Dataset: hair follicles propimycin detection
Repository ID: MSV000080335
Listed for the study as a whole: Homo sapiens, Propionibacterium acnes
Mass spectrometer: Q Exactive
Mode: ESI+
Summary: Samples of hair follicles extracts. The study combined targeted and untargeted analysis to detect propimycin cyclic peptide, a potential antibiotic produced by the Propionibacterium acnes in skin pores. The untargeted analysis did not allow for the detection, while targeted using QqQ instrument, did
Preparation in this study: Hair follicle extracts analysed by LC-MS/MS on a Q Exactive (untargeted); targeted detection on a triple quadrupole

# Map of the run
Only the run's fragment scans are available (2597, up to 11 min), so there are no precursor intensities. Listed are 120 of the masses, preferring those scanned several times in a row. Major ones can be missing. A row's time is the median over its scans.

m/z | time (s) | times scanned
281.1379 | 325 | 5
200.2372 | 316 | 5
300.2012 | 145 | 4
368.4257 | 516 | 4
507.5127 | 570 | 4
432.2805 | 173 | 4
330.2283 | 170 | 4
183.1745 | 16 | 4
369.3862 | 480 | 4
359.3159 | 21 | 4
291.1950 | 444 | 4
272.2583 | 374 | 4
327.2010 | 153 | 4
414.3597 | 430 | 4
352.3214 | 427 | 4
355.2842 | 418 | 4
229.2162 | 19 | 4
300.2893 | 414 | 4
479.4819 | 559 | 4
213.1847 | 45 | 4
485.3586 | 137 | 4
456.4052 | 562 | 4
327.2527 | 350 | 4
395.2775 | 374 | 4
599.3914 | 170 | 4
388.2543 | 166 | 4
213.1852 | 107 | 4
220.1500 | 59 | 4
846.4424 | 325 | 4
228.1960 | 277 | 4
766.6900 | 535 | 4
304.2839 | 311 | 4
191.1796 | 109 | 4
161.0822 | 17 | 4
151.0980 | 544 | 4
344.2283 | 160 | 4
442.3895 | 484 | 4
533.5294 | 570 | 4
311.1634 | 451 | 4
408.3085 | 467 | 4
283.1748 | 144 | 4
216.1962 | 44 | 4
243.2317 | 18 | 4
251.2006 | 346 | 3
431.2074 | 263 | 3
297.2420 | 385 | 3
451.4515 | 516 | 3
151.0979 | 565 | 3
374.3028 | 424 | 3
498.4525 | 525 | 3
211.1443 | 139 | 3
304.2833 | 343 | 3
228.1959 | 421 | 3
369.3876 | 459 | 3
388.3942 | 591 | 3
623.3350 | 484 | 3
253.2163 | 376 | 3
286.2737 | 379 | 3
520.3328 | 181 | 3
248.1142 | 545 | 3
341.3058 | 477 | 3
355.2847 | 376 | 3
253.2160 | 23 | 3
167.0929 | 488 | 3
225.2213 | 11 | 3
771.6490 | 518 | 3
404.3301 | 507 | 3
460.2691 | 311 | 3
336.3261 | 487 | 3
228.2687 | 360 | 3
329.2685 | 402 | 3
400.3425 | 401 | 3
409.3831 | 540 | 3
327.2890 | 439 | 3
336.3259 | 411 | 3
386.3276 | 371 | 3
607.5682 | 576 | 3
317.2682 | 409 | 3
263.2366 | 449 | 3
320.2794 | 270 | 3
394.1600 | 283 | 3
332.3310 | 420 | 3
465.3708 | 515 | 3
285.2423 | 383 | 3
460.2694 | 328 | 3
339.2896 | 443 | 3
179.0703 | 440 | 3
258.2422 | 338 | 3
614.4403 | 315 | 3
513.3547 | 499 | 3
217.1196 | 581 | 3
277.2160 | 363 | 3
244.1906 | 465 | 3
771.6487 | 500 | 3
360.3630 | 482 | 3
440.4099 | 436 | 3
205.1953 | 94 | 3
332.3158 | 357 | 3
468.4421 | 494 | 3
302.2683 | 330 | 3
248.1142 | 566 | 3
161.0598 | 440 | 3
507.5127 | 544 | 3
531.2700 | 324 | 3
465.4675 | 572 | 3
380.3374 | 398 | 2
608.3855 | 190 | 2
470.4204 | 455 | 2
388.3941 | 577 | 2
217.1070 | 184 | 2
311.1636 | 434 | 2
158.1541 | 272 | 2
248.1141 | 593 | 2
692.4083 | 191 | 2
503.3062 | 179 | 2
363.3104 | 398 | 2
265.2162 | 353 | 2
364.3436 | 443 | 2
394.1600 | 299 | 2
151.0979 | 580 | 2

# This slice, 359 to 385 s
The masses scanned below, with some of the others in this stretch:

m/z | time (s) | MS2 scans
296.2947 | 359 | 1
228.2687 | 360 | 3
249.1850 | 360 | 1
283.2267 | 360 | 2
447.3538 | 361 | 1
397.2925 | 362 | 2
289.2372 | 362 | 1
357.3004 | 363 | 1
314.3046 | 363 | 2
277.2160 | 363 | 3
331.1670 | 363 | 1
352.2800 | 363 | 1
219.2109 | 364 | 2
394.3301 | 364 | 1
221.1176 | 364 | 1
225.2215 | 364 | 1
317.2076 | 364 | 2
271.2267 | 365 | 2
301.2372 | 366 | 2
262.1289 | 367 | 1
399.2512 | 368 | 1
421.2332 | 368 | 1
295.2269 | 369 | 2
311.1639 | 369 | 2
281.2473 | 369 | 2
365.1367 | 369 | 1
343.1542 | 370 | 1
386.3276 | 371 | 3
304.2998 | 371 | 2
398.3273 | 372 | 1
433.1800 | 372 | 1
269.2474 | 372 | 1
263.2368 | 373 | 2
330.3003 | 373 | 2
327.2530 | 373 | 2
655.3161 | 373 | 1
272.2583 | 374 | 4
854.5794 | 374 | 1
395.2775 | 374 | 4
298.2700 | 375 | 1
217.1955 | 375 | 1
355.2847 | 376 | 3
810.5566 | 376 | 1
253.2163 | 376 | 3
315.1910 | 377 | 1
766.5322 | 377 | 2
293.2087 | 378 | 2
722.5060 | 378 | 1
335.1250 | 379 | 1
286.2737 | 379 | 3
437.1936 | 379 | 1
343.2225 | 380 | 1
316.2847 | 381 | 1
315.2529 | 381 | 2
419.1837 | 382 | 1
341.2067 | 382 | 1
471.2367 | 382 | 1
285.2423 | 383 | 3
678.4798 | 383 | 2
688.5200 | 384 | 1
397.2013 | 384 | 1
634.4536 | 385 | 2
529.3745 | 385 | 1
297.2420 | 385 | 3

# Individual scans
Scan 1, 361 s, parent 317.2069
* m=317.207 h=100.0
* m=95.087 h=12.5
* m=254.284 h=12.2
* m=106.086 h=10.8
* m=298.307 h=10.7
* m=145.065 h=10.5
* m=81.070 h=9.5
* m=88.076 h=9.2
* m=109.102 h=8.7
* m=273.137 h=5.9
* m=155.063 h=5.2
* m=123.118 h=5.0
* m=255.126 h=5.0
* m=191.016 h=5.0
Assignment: Best ion formula, uncertain: C18H30NaO3+. A better scan would help confirm this.

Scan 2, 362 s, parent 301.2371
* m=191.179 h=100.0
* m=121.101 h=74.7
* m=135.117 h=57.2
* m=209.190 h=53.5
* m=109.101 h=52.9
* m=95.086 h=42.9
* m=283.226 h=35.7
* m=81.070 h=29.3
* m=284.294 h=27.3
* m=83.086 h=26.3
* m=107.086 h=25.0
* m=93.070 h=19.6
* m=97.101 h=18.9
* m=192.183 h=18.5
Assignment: Tentatively the lipid MG 14:1 (C17H32O4, [M+H]+).
Peak formulas, by exact mass:
  81.070 C6H9+
  83.086 C6H11+
  93.070 C7H9+
  95.086 C7H11+
  97.101 C7H13+
  107.086 C8H11+
  109.101 C8H13+
  191.179 C14H23+
  209.190 C14H25O+ (C3H8O3 lost)
  283.226 C17H31O3+ (H2O lost)

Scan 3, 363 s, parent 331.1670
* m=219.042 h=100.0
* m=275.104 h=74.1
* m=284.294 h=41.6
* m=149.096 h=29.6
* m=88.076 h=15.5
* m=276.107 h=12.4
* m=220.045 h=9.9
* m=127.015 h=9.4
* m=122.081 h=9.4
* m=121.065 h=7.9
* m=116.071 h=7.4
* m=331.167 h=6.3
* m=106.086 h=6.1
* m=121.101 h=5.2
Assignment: Tentatively (3,5-ditert-butyl-4-hydroxyphenyl) dimethyl phosphate, COP(=O)(OC)Oc1cc(C(C)(C)C)c(O)c(C(C)(C)C)c1 (C16H27O5P, [M+H]+).
Peak formulas, by exact mass:
  121.065 C8H9O+
  127.015 C2H8O4P+
  149.096 C10H13O+
  219.042 C8H12O5P+
  275.104 C12H20O5P+ (C4H8 lost)
  331.167 C16H28O5P+ precursor
Chance of each structure for C16H27O5P [M+H]+:
  (3,5-ditert-butyl-4-hydroxyphenyl) dimethyl phosphate, COP(=O)(OC)Oc1cc(C(C)(C)C)c(O)c(C(C)(C)C)c1 55%
  none of these 45%

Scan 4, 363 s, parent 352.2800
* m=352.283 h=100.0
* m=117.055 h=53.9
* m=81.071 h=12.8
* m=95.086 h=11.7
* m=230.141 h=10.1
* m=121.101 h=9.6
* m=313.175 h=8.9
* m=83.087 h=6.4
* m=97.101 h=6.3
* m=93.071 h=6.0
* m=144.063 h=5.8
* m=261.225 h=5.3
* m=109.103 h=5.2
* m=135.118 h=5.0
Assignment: Low-mass fragments fit 117.055 C5H9O3+, 97.101 C7H13+, 95.086 C7H11+, 83.087 C6H11+, 81.071 C6H9+. No confident formula. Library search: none.

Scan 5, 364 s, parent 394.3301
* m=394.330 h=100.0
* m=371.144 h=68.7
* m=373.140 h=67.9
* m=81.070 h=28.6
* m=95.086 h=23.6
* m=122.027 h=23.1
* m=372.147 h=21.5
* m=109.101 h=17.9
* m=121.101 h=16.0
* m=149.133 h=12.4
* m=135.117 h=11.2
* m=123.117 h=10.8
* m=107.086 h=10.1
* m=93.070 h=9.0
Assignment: Best ion formula, uncertain: C24H44NO3+.

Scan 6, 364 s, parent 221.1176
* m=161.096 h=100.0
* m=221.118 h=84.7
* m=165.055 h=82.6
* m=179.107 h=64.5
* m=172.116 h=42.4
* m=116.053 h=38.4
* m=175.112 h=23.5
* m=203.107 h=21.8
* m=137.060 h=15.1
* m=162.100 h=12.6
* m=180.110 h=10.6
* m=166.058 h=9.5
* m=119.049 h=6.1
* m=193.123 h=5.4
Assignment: The ion is C13H17O3+.
Peak formulas, by exact mass:
  119.049 C8H7O+
  137.060 C8H9O2+ (C5H8O lost)
  161.096 C11H13O+ (C2H4O2 lost)
  165.055 C9H9O3+ (C4H8 lost)
  175.112 C12H15O+ (CH2O2 lost)
  179.107 C11H15O2+ (C2H2O lost)
  193.123 C12H17O2+ (CO lost)
  203.107 C13H15O2+ (H2O lost)
  221.118 C13H17O3+ precursor

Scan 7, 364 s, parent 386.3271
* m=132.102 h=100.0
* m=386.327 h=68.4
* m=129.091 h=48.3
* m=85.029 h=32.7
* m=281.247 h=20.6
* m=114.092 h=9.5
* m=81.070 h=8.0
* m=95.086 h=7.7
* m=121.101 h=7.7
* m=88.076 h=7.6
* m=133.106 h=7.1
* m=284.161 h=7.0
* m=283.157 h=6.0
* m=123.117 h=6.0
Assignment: The ion is C22H44NO4+.
Peak formulas, by exact mass:
  81.070 C6H9+
  85.029 C4H5O2+
  88.076 C4H10NO+
  95.086 C7H11+
  114.092 C6H12NO+
  129.091 C7H13O2+
  132.102 C6H14NO2+
  281.247 C18H33O2+
  386.327 C22H44NO4+ precursor

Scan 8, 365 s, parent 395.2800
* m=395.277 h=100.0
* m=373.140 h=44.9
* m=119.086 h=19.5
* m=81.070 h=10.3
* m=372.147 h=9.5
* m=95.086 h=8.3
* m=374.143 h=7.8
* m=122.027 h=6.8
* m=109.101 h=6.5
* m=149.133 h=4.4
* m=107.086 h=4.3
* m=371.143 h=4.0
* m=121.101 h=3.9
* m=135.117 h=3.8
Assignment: Low-mass fragments fit 149.133 C11H17+, 119.086 C9H11+, 109.101 C8H13+, 107.086 C8H11+, 95.086 C7H11+, 81.070 C6H9+. No confident formula. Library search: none.

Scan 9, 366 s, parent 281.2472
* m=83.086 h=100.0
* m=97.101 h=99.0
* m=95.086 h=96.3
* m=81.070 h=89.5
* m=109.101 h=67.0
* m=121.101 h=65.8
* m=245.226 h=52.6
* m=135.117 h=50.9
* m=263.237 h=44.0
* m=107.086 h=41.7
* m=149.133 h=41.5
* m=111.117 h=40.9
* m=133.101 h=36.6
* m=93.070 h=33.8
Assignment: The ion is C18H33O2+.
Peak formulas, by exact mass:
  81.070 C6H9+
  83.086 C6H11+
  93.070 C7H9+
  95.086 C7H11+
  97.101 C7H13+
  107.086 C8H11+
  109.101 C8H13+
  111.117 C8H15+
  133.101 C10H13+
  149.133 C11H17+
  245.226 C18H29+ (2 H2O lost)
  263.237 C18H31O+ (H2O lost)

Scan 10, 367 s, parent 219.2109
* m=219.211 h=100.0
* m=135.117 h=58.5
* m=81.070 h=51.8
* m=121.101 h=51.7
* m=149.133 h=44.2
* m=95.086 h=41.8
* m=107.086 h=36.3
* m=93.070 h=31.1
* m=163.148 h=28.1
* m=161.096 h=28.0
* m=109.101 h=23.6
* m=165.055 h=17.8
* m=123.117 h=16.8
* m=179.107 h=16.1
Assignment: The ion is C16H27+.
Peak formulas, by exact mass:
  81.070 C6H9+
  93.070 C7H9+
  95.086 C7H11+
  107.086 C8H11+
  109.101 C8H13+
  149.133 C11H17+ (C5H10 lost)
  163.148 C12H19+ (C4H8 lost)
  219.211 C16H27+ precursor

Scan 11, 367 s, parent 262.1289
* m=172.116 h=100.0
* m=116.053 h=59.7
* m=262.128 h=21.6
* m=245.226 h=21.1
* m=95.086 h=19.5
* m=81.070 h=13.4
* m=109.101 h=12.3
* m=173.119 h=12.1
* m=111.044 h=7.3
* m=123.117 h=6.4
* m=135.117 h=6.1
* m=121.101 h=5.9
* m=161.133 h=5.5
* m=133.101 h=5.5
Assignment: Best ion formula, uncertain: C11H20NO6+. This spectrum alone may not be enough to confirm it. Some main peaks are unassigned, so the spectrum may be mixed.

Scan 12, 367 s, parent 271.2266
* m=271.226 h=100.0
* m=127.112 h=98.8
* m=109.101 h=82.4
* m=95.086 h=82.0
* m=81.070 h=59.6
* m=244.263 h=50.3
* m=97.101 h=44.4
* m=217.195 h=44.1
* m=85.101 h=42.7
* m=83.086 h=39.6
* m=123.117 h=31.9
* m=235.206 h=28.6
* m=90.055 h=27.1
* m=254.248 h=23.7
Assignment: The ion is C16H31O3+.
Peak formulas, by exact mass:
  81.070 C6H9+
  83.086 C6H11+
  85.101 C6H13+
  95.086 C7H11+
  97.101 C7H13+
  109.101 C8H13+
  127.112 C8H15O+
  217.195 C16H25+ (3 H2O lost)
  235.206 C16H27O+ (2 H2O lost)
  271.226 C16H31O3+ precursor

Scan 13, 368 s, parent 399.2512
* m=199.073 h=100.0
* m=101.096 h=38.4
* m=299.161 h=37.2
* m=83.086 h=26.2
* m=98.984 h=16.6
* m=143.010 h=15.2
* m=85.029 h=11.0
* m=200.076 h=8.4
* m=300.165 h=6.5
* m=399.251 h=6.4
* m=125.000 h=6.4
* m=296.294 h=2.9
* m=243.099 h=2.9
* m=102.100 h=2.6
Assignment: Tentative: Tri(butoxyethyl)phosphate (C18H39O7P, [M+H]+), CCCCOCCOP(=O)(OCCOCCCC)OCCOCCCC, or a close isomer.
Peak formulas, by exact mass:
  83.086 C6H11+
  98.984 H4O4P+
  101.096 C6H13O+
  125.000 C2H6O4P+
  143.010 C2H8O5P+
  199.073 C6H16O5P+
  243.099 C8H20O6P+
  299.161 C12H28O6P+
  399.251 C18H40O7P+ precursor

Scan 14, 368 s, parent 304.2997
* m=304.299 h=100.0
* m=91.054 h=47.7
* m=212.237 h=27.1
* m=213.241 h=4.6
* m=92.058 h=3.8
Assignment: Benzododecinium, CCCCCCCCCCCC[N+](C)(C)Cc1ccccc1 or a close isomer (C21H38N, [M]+).
Peak formulas, by exact mass:
  91.054 C7H7+
  212.237 C14H30N+ (C7H8 lost)
  304.299 C21H38N+ precursor

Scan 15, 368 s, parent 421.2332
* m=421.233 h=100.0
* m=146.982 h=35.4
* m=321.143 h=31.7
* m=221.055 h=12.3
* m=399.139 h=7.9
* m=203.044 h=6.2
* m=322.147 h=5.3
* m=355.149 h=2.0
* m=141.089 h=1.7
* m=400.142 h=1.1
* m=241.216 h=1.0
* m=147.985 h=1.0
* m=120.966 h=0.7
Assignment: Appears at about the same time as scan 13, and the two masses fit one molecule, C18H39O7P, as [M+H]+ there and [M+Na]+ here. The ion is then C18H39NaO7P+.
Peak formulas, by exact mass:
  141.089 C6H14NaO2+
  146.982 C2H5NaO4P+
  203.044 C6H13NaO4P+
  221.055 C6H15NaO5P+
  321.143 C12H27NaO6P+
  421.233 C18H39NaO7P+ precursor
Chance of each structure for C18H39O7P [M+Na]+:
  Tri(butoxyethyl)phosphate, CCCCOCCOP(=O)(OCCOCCCC)OCCOCCCC 17%
  none of these 83%

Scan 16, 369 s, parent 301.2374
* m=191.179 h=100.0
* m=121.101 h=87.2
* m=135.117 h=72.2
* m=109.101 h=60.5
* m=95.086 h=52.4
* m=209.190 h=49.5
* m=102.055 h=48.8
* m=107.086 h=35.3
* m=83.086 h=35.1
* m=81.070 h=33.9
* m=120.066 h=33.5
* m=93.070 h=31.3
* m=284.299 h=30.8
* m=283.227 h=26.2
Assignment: Tentatively the lipid MG 14:1 (C17H32O4, [M+H]+).
Peak formulas, by exact mass:
  81.070 C6H9+
  83.086 C6H11+
  93.070 C7H9+
  95.086 C7H11+
  107.086 C8H11+
  109.101 C8H13+
  191.179 C14H23+
  209.190 C14H25O+ (C3H8O3 lost)
  283.227 C17H31O3+ (H2O lost)

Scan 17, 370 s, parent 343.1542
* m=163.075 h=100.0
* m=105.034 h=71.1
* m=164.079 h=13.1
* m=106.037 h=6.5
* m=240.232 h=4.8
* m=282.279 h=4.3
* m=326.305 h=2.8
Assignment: Tentatively Di(propylene glycol) dibenzoate, CC(COCC(C)OC(=O)c1ccccc1)OC(=O)c1ccccc1 (C20H22O5, [M+H]+).
Peak formulas, by exact mass:
  105.034 C7H5O+
  163.075 C10H11O2+
Chance of each structure for C20H22O5 [M+H]+:
  Di(propylene glycol) dibenzoate, CC(COCC(C)OC(=O)c1ccccc1)OC(=O)c1ccccc1 61%
  2-(2-benzoyloxypropoxy)propyl benzoate, CC(COC(=O)c1ccccc1)OCC(C)OC(=O)c1ccccc1 11%
  3-(3-benzoyloxypropoxy)propyl benzoate, O=C(OCCCOCCCOC(=O)c1ccccc1)c1ccccc1 10%
  2-(1-benzoyloxypropan-2-yloxy)propyl benzoate, CC(COC(=O)c1ccccc1)OC(C)COC(=O)c1ccccc1 9%
  none of these 9%

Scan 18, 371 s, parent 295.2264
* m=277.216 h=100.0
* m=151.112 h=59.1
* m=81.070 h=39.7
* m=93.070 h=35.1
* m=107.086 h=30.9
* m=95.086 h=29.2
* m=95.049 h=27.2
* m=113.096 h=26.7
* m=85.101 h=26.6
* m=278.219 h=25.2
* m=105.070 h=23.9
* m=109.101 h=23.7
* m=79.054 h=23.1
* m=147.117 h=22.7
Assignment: Tentatively the lipid FA 18:3;O (C18H30O3, [M+H]+).
Peak formulas, by exact mass:
  79.054 C6H7+
  81.070 C6H9+
  85.101 C6H13+
  93.070 C7H9+
  95.049 C6H7O+
  95.086 C7H11+
  105.070 C8H9+
  107.086 C8H11+
  109.101 C8H13+
  113.096 C7H13O+
  147.117 C11H15+
  151.112 C10H15O+
  277.216 C18H29O2+ (H2O lost)

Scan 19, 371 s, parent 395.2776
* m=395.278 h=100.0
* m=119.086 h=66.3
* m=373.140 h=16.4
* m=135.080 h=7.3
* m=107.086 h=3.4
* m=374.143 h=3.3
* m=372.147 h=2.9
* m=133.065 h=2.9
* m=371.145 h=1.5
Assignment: Tentatively the lipid MG 18:1;O (C21H40O5, [M+Na]+). Another ion of the same compound would help confirm this.
Peak formulas, by exact mass:
  107.086 C8H11+
  119.086 C9H11+
  133.065 C9H9O+
  135.080 C9H11O+
  395.278 C21H40NaO5+ precursor

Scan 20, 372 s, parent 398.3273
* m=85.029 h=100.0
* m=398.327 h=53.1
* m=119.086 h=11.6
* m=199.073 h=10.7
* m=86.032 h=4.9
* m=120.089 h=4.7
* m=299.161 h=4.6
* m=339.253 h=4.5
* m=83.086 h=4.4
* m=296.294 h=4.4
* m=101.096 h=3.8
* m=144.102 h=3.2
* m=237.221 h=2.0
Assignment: Level 3: CAR 16:1 | C23H43NO4 | [M+H]+.
Peak formulas, by exact mass:
  83.086 C6H11+
  85.029 C4H5O2+
  119.086 C9H11+
  296.294 C19H38NO+
  339.253 C20H35O4+ (C3H9N lost)
  398.327 C23H44NO4+ precursor

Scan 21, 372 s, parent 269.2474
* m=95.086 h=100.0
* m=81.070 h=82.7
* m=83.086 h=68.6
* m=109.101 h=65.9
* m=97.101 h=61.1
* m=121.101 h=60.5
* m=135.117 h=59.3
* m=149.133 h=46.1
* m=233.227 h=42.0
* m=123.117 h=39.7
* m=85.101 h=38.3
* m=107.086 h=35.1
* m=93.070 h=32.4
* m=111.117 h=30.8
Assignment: Ion C17H33O2+, likely [M+H]+ of C17H32O2; structure open.
Peak formulas, by exact mass:
  81.070 C6H9+
  83.086 C6H11+
  85.101 C6H13+
  93.070 C7H9+
  95.086 C7H11+
  97.101 C7H13+
  107.086 C8H11+
  109.101 C8H13+
  111.117 C8H15+
  233.227 C17H29+ (2 H2O lost)

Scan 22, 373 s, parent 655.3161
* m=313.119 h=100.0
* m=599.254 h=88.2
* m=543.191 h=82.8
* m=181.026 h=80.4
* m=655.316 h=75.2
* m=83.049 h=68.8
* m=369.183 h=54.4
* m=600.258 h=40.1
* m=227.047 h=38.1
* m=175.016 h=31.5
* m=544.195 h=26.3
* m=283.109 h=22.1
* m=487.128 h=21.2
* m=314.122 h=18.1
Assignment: Formula only (level 4): C35H39FN8O4, [M+H]+.
Peak formulas, by exact mass:
  83.049 C5H7O+
  487.128 C23H16FN8O4+
  543.191 C27H24FN8O4+
  599.254 C31H32FN8O4+ (C4H8 lost)
  655.316 C35H40FN8O4+ precursor

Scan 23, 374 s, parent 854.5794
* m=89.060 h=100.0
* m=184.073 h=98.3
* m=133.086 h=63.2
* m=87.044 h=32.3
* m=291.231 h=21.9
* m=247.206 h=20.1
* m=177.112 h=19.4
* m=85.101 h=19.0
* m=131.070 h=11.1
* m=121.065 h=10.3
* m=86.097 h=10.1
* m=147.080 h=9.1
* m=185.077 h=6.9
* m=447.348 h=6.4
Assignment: Low-mass fragments fit 89.060 C4H9O2+, 87.044 C4H7O2+, 86.097 C5H12N+, 85.101 C6H13+. Possible markers: 89.060 (polyethylene glycol unit). No confident formula. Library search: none.

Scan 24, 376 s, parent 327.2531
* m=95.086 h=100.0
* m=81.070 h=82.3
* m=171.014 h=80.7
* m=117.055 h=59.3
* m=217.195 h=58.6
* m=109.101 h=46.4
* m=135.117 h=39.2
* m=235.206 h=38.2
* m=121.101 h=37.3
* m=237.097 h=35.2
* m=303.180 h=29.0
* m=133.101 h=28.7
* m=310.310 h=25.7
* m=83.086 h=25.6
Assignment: Likely the lipid MG 16:2 (C19H34O4, [M+H]+).
Peak formulas, by exact mass:
  81.070 C6H9+
  83.086 C6H11+
  95.086 C7H11+
  109.101 C8H13+
  117.055 C5H9O3+
  133.101 C10H13+
  217.195 C16H25+
  235.206 C16H27O+ (C3H8O3 lost)

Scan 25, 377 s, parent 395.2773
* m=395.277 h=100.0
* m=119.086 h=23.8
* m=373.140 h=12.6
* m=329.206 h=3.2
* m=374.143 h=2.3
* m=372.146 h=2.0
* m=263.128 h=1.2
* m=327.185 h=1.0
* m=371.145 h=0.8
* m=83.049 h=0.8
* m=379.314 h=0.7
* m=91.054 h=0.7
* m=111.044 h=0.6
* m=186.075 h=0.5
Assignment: Tentatively the lipid MG 18:1;O (C21H40O5, [M+Na]+). Another ion of the same compound would help confirm this.
Peak formulas, by exact mass:
  119.086 C9H11+
  395.277 C21H40NaO5+ precursor

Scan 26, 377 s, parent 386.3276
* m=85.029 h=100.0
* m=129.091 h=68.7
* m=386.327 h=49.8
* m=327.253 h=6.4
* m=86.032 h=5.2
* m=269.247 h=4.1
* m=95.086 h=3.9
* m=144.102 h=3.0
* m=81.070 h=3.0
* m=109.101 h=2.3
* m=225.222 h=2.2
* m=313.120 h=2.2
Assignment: Level 3: CAR 15:0 | C22H43NO4 | [M+H]+.
Peak formulas, by exact mass:
  85.029 C4H5O2+
  129.091 C7H13O2+
  269.247 C17H33O2+
  327.253 C19H35O4+ (C3H9N lost)
  386.327 C22H44NO4+ precursor

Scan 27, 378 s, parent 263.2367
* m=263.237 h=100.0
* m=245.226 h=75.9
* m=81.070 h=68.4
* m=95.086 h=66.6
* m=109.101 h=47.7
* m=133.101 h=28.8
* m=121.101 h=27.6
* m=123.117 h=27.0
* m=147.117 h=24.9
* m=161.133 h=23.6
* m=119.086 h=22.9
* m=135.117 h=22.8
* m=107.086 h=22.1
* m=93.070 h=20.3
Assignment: The ion is C18H31O+. Possibly formed in the source.
Peak formulas, by exact mass:
  81.070 C6H9+
  93.070 C7H9+
  95.086 C7H11+
  107.086 C8H11+
  109.101 C8H13+
  119.086 C9H11+
  133.101 C10H13+
  147.117 C11H15+
  161.133 C12H17+
  245.226 C18H29+ (H2O lost)
  263.237 C18H31O+ precursor

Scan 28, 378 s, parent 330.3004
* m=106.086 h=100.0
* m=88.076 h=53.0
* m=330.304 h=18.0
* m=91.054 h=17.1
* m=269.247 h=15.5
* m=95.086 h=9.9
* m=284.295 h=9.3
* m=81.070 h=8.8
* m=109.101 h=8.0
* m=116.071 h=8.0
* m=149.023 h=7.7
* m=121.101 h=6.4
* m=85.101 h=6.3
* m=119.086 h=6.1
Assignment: Tentatively N,N-bis(2-hydroxyethyl)pentadecanamide, CCCCCCCCCCCCCCC(=O)N(CCO)CCO or a related isomer (C19H39NO3, [M+H]+).
Peak formulas, by exact mass:
  81.070 C6H9+
  85.101 C6H13+
  88.076 C4H10NO+
  91.054 C7H7+
  95.086 C7H11+
  106.086 C4H12NO2+
  109.101 C8H13+
  116.071 C5H10NO2+
  119.086 C9H11+
  269.247 C17H33O2+ (C2H7NO lost)
  284.295 C18H38NO+ (CH2O2 lost)
  330.304 C19H40NO3+ precursor

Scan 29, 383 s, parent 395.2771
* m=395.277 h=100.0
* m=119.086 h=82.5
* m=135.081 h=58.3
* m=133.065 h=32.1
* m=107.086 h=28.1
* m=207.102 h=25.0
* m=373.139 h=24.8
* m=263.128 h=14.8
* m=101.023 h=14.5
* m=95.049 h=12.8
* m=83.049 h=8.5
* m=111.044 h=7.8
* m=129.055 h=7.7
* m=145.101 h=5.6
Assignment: Best ion formula, uncertain: C21H40NaO5+. Another ion of the same compound would help confirm this.
Peak formulas, by exact mass:
  83.049 C5H7O+
  95.049 C6H7O+
  101.023 C4H5O3+
  107.086 C8H11+
  111.044 C6H7O2+
  119.086 C9H11+
  129.055 C6H9O3+
  133.065 C9H9O+
  135.081 C9H11O+
  145.101 C11H13+
  395.277 C21H40NaO5+ precursor

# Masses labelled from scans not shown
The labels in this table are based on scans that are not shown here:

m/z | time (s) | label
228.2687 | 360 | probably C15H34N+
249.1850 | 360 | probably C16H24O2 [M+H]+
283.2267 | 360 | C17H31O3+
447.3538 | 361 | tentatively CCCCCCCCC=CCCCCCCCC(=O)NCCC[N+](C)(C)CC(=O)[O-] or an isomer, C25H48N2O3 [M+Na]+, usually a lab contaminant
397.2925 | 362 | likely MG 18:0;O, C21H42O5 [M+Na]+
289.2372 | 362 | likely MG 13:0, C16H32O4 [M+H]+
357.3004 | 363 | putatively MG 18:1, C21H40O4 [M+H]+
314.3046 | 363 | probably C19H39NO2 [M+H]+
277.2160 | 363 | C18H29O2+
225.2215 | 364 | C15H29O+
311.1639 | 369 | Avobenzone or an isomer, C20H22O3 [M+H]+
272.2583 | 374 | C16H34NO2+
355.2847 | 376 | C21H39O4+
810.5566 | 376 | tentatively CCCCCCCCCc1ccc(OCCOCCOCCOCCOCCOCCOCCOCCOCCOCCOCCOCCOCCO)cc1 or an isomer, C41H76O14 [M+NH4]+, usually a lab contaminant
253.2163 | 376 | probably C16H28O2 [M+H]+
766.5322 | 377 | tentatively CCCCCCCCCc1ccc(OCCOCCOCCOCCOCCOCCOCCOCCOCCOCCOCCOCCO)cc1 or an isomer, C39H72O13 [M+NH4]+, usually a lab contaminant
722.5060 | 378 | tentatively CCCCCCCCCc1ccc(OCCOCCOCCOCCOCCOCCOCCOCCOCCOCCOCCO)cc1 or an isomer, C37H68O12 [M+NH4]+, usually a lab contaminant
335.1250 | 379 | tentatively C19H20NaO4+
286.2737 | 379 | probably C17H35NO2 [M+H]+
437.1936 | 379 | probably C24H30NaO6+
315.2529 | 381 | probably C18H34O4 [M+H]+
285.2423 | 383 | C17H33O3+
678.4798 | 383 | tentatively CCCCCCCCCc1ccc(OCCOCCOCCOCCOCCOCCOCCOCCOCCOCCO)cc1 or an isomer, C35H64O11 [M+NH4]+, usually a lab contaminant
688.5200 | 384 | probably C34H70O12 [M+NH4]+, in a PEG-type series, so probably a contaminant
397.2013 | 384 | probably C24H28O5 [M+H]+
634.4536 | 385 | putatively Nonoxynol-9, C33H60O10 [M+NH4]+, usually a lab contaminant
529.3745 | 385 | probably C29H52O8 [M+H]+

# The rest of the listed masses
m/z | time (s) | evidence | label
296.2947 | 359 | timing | probably [M+H-H2O]+ of the molecule that gives 314.3046 (C19H39NO2)
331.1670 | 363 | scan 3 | tentatively (3,5-ditert-butyl-4-hydroxyphenyl) dimethyl phosphate, C16H27O5P [M+H]+
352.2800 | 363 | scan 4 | unlabelled
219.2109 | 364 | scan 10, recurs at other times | C16H27+ (perhaps background, or a peak's tail)
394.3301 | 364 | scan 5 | tentatively C24H44NO3+
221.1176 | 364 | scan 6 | C13H17O3+
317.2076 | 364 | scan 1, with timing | probably [M+Na]+ of the molecule that gives 295.2269 (tentatively FA 18:3;O)
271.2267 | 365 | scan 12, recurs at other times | C16H31O3+ (perhaps background, or a peak's tail)
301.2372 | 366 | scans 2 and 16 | tentatively MG 14:1, C17H32O4 [M+H]+
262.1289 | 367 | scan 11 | tentatively C11H20NO6+ (the spectrum may be mixed)
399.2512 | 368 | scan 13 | tentatively Tri(butoxyethyl)phosphate or an isomer, C18H39O7P [M+H]+, usually a lab contaminant
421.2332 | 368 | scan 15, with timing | probably [M+Na]+ of the molecule that gives 399.2512 (tentatively Tri(butoxyethyl)phosphate or an isomer), usually a lab contaminant
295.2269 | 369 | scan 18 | tentatively FA 18:3;O, C18H30O3 [M+H]+
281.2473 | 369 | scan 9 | C18H33O2+
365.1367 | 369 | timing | probably [M+Na]+ of the molecule that gives 343.1542 (tentatively Di(propylene glycol) dibenzoate), usually a lab contaminant
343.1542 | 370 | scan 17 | tentatively Di(propylene glycol) dibenzoate, C20H22O5 [M+H]+, usually a lab contaminant
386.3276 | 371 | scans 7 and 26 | CAR 15:0, C22H43NO4 [M+H]+
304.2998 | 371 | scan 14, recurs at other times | Benzododecinium or an isomer, C21H38N [M]+, usually a lab contaminant (perhaps background, or a peak's tail)
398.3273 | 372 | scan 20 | CAR 16:1, C23H43NO4 [M+H]+
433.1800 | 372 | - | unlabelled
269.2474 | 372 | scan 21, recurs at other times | probably C17H32O2 [M+H]+ (perhaps background, or a peak's tail)
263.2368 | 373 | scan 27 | C18H31O+
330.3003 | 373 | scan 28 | tentatively N,N-bis(2-hydroxyethyl)pentadecanamide or an isomer, C19H39NO3 [M+H]+, usually a lab contaminant
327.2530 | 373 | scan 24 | likely MG 16:2, C19H34O4 [M+H]+
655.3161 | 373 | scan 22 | probably C35H39FN8O4 [M+H]+
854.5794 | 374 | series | likely a PEG-type polymer or detergent, one of a series with steps of C2H4O
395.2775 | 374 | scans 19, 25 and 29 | tentatively MG 18:1;O, C21H40O5 [M+Na]+
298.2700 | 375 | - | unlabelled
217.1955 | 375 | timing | probably [M+H-2H2O]+ of the molecule that gives 253.2163 (C16H28O2)
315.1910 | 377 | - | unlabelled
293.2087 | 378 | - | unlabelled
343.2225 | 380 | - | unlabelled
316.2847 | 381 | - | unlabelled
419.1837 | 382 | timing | probably [M+Na]+ of the molecule that gives 397.2013 (C24H28O5)
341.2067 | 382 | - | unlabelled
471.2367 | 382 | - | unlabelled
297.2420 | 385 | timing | probably [M+H-H2O]+ of the molecule that gives 315.2529 (C18H34O4)

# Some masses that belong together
- At 363 s, 2 masses probably come from one molecule, C19H39NO2: 314.3046 [M+H]+ and 296.2947 [M+H-H2O]+.
- At 368 s, 2 masses probably come from one molecule, tentatively Tri(butoxyethyl)phosphate or an isomer (C18H39O7P), usually a lab contaminant: 399.2512 [M+H]+ and 421.2332 [M+Na]+.
- At 369 s, 2 masses probably come from one molecule, tentatively FA 18:3;O (C18H30O3): 295.2269 [M+H]+ and 317.2076 [M+Na]+.
- At 370 s, 2 masses probably come from one molecule, tentatively Di(propylene glycol) dibenzoate (C20H22O5), usually a lab contaminant: 343.1542 [M+H]+ and 365.1367 [M+Na]+.
- At 376 s, 2 masses probably come from one molecule, C16H28O2: 253.2163 [M+H]+ and 217.1955 [M+H-2H2O]+.
- At 381 s, 2 masses probably come from one molecule, C18H34O4: 315.2529 [M+H]+ and 297.2420 [M+H-H2O]+.
- At 384 s, 2 masses probably come from one molecule, C24H28O5: 397.2013 [M+H]+ and 419.1837 [M+Na]+.